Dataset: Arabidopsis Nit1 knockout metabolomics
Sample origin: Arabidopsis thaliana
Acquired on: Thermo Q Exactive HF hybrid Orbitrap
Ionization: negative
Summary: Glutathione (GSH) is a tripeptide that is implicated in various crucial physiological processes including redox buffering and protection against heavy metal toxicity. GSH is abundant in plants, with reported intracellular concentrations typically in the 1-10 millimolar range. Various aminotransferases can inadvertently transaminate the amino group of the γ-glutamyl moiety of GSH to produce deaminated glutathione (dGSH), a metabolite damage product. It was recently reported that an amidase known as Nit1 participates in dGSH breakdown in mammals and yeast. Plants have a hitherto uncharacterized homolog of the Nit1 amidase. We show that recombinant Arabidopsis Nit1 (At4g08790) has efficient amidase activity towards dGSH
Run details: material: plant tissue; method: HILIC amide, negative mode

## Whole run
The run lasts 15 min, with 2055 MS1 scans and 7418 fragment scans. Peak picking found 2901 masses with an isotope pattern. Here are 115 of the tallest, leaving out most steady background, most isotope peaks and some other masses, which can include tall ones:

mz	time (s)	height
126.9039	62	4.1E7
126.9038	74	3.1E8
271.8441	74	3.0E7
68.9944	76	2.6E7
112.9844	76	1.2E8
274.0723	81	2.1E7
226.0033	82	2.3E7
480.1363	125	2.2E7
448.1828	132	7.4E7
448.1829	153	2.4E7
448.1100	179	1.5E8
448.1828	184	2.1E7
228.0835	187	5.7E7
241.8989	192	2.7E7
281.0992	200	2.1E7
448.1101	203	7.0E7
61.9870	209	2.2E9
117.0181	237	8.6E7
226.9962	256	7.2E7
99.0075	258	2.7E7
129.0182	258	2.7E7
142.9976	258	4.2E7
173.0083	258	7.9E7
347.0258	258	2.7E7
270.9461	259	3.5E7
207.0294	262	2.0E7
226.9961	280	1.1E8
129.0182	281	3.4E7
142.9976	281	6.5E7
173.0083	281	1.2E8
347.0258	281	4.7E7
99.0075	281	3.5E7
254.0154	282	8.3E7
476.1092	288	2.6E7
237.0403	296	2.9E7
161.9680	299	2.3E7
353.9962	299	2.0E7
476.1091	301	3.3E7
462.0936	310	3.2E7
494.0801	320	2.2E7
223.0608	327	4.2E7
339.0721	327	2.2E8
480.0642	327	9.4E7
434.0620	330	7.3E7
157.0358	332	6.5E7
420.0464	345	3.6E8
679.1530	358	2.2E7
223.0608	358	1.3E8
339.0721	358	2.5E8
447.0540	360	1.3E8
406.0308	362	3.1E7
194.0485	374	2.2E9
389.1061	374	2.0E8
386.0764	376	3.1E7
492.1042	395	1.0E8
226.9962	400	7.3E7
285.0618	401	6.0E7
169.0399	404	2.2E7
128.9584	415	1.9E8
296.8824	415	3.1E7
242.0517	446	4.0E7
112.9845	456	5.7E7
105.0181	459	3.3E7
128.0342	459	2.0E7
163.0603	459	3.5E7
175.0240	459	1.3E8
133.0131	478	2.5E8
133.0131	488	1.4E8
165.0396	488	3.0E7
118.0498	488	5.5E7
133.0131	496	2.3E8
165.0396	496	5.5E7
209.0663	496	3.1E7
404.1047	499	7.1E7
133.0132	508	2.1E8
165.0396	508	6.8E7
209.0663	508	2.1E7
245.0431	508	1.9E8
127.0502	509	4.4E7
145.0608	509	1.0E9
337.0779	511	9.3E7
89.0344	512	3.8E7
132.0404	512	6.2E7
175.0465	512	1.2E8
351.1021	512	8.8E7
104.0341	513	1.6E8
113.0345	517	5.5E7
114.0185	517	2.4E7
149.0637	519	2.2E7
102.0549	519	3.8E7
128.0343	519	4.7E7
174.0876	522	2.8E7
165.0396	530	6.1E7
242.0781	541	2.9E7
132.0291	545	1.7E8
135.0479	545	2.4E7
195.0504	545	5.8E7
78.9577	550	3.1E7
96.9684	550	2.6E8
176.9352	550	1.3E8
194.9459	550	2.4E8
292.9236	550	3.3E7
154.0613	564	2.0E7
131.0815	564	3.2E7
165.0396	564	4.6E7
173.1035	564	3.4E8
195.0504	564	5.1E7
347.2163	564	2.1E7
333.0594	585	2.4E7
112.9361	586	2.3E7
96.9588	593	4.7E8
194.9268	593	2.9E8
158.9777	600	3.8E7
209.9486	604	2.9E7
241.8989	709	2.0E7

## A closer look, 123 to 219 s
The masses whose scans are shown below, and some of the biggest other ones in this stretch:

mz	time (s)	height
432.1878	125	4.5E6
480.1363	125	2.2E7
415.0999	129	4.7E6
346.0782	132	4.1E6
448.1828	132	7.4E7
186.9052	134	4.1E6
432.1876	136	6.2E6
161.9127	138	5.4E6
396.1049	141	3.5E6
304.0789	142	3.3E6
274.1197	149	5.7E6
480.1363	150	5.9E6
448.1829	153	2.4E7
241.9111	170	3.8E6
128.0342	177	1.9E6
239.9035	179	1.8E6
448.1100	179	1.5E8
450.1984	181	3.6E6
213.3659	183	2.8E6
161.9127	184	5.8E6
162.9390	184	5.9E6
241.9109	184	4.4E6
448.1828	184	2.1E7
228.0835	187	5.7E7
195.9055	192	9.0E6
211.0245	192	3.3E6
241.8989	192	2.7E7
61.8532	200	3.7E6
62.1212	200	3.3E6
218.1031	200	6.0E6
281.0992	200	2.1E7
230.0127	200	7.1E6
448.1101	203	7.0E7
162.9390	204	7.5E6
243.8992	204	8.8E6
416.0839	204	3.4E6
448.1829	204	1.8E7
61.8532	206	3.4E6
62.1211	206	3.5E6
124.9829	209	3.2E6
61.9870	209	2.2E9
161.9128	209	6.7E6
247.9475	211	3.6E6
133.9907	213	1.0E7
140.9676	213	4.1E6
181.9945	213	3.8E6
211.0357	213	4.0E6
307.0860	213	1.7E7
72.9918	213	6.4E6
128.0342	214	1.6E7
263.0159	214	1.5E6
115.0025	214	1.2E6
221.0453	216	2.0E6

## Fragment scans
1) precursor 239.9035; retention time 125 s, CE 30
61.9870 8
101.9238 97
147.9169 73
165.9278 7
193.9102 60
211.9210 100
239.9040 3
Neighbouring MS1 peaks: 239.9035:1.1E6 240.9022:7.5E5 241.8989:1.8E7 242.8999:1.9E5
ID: Reads as inorganic or metal-containing ion. (p = 0.80)

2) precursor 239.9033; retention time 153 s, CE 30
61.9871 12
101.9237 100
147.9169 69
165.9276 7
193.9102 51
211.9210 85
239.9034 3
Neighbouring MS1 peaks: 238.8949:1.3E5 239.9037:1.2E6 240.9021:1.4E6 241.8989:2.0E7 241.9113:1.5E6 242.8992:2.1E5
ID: Reads as inorganic or metal-containing ion. (p = 0.80)

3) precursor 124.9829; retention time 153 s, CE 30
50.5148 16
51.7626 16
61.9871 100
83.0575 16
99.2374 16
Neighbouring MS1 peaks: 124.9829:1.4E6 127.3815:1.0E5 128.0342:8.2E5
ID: Reads as inorganic or metal-containing ion. This scan alone may not settle the call. (p = 0.78)

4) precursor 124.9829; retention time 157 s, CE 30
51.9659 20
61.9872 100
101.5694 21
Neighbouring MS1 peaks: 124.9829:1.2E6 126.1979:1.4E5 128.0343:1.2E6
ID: Reads as inorganic or metal-containing ion. This scan alone may not settle the call. (p = 0.78)

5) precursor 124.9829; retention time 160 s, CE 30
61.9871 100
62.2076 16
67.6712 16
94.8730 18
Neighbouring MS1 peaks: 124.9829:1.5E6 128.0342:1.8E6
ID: Reads as inorganic or metal-containing ion. This scan alone may not settle the call. (p = 0.78)

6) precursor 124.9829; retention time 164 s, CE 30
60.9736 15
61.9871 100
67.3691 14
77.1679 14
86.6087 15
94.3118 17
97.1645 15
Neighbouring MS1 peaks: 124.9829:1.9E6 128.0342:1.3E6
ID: Reads as inorganic or metal-containing ion. This scan alone may not settle the call. (p = 0.78)

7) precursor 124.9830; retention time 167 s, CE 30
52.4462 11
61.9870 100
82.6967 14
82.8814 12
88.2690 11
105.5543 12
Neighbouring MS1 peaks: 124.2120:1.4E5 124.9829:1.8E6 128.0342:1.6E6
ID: Reads as inorganic or metal-containing ion. This scan alone may not settle the call. (p = 0.78)

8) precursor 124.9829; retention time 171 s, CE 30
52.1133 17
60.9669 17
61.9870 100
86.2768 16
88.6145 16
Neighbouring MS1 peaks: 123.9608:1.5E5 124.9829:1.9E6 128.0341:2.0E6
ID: Reads as inorganic or metal-containing ion. This scan alone may not settle the call. (p = 0.78)

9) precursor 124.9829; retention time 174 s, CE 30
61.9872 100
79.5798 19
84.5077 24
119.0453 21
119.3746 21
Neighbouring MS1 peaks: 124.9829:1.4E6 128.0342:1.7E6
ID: Reads as inorganic or metal-containing ion. This scan alone may not settle the call. (p = 0.78)

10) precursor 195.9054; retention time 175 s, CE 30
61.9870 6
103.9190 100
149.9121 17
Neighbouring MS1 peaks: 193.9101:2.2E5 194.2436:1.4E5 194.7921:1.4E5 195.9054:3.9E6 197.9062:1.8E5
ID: Reads as inorganic or metal-containing ion. (p = 0.80)

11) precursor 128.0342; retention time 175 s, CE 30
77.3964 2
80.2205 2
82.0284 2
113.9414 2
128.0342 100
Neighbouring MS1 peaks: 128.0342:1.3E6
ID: Best ion formula, uncertain: C5H6NO3-. This scan alone may not settle the call.

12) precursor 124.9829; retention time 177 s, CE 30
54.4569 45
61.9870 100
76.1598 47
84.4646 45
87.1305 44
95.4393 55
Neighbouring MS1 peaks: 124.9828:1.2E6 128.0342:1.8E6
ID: Reads as inorganic or metal-containing ion. This scan alone may not settle the call. (p = 0.78)

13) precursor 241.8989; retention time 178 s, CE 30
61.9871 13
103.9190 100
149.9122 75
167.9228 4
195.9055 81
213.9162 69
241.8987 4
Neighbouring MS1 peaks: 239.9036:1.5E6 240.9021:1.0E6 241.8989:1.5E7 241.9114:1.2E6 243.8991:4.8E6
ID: Reads as inorganic or metal-containing ion. (p = 0.80)

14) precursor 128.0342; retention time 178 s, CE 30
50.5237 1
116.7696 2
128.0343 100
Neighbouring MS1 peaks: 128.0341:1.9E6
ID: Best ion formula, uncertain: C5H6NO3-. This scan alone may not settle the call.

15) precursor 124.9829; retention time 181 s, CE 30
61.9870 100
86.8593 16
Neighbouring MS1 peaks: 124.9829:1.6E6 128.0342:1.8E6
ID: Reads as inorganic or metal-containing ion. This scan alone may not settle the call. (p = 0.78)

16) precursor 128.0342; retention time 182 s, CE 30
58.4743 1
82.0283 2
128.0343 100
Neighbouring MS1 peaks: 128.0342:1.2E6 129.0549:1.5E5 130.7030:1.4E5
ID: Composition C5H6NO3-; not identified further. (p = 0.98). Class: Carboxylic acids and derivatives. This scan alone may not settle the call.
Annotated peaks: 82.0283 = C4H4NO- (CH2O2 lost); 128.0343 = C5H6NO3- (precursor)

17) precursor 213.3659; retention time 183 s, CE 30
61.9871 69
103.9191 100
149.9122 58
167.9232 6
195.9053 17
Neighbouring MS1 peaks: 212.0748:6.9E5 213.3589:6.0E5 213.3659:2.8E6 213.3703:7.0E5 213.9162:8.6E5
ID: Reads as inorganic or metal-containing ion. (p = 0.80)

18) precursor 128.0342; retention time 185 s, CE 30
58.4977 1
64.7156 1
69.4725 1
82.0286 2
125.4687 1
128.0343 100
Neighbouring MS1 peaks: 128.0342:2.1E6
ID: Composition C5H6NO3-; not identified further. This scan alone may not settle the call.

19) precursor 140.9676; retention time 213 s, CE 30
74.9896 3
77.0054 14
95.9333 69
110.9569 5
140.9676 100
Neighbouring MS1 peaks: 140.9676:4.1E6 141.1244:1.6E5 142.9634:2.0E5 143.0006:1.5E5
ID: Reads as inorganic or metal-containing ion. (p = 0.80)

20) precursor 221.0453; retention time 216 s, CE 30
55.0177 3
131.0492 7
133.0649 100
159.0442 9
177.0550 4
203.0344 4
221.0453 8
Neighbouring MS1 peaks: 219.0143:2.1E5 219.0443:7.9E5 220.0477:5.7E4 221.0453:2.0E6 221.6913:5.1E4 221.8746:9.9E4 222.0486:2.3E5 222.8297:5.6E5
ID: Likely 2-Succinylbenzoate, O=C(O)CCC(=O)c1ccccc1C(=O)O (C11H10O5, [M-H]-). (p = 0.74).
Candidates for C11H10O5 [M-H]-, with the chance of each: 74% 2-Succinylbenzoate, O=C(O)CCC(=O)c1ccccc1C(=O)O; 26% other
Annotated peaks: 131.0492 = C9H7O- (C2H2O4 lost); 133.0649 = C9H9O- (C2O4 lost); 159.0442 = C10H7O2- (CH2O3 lost); 177.0550 = C10H9O3- (CO2 lost); 221.0453 = C11H9O5- (precursor)

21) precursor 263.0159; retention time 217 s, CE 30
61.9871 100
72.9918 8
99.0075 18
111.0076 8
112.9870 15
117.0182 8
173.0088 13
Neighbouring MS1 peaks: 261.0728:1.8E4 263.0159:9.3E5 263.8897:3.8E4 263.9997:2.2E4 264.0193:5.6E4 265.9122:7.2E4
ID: Best ion formula, uncertain: C7H7N2O9-. (p = 0.70).
Annotated peaks: 72.9918 = C2HO3-; 99.0075 = C4H3O3-; 111.0076 = C5H3O3-; 112.9870 = C4HO4-; 117.0182 = C4H5O4-; 173.0088 = C6H5O6- (CH2N2O3 lost)

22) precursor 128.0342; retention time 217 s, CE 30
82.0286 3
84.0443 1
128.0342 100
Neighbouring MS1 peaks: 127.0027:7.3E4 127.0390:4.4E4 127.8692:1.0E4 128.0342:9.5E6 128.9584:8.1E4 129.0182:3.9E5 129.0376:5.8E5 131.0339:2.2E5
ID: Composition C5H6NO3-; not identified further. (p = 1.00). Class: Carboxylic acids and derivatives.
Annotated peaks: 82.0286 = C4H4NO- (CH2O2 lost); 84.0443 = C4H6NO- (CO2 lost); 128.0342 = C5H6NO3- (precursor)

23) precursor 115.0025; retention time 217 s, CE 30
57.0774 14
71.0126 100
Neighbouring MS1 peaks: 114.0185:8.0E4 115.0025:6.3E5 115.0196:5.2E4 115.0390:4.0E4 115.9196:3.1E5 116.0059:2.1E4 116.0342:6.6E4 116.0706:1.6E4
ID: Tentatively Fumaric acid, O=C(O)C=CC(=O)O (C4H4O4, [M-H]-). This scan alone may not settle the call. (p = 0.62).
Candidates for C4H4O4 [M-H]-, with the chance of each: 62% Fumaric acid, O=C(O)C=CC(=O)O; 38% other
Annotated peaks: 71.0126 = C3H3O2- (CO2 lost)

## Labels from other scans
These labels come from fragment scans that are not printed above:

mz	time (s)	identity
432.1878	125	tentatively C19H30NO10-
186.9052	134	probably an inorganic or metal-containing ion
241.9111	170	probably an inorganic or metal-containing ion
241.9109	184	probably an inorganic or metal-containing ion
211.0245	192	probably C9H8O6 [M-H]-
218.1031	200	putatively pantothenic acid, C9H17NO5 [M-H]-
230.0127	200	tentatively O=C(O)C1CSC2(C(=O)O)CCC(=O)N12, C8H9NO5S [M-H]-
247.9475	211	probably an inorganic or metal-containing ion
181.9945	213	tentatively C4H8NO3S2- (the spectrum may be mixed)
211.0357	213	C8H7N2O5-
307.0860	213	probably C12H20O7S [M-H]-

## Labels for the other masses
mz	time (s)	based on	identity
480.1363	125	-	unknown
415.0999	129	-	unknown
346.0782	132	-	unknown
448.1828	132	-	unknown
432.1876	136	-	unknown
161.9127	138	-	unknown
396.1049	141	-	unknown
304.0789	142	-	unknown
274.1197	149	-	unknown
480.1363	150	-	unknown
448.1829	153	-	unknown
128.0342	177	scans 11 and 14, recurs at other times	tentatively C5H6NO3- (perhaps background, or a peak's tail)
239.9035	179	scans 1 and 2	probably an inorganic or metal-containing ion
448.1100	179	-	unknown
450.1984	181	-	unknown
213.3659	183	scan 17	probably an inorganic or metal-containing ion
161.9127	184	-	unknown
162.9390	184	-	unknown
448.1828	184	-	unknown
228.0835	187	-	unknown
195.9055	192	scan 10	probably an inorganic or metal-containing ion
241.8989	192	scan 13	probably an inorganic or metal-containing ion
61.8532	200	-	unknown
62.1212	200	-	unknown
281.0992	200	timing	probably [M+NO3]- of the molecule that gives 218.1031 (putatively pantothenic acid)
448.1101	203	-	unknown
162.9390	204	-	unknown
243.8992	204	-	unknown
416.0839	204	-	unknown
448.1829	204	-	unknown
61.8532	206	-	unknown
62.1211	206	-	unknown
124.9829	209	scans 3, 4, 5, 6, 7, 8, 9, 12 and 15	probably an inorganic or metal-containing ion
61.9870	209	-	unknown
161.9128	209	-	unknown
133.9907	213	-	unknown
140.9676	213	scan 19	probably an inorganic or metal-containing ion
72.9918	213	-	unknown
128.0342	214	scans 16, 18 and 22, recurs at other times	probably C5H6NO3- (perhaps background, or a peak's tail)
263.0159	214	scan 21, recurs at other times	tentatively C7H7N2O9- (perhaps background, or a peak's tail)
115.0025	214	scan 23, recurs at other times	tentatively Fumaric acid, C4H4O4 [M-H]- (perhaps background, or a peak's tail)
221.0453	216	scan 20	likely 2-Succinylbenzoate, C11H10O5 [M-H]-

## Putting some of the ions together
- At 200 s, 2 masses probably come from one molecule, putatively pantothenic acid (C9H17NO5): 218.1031 [M-H]- and 281.0992 [M+NO3]-.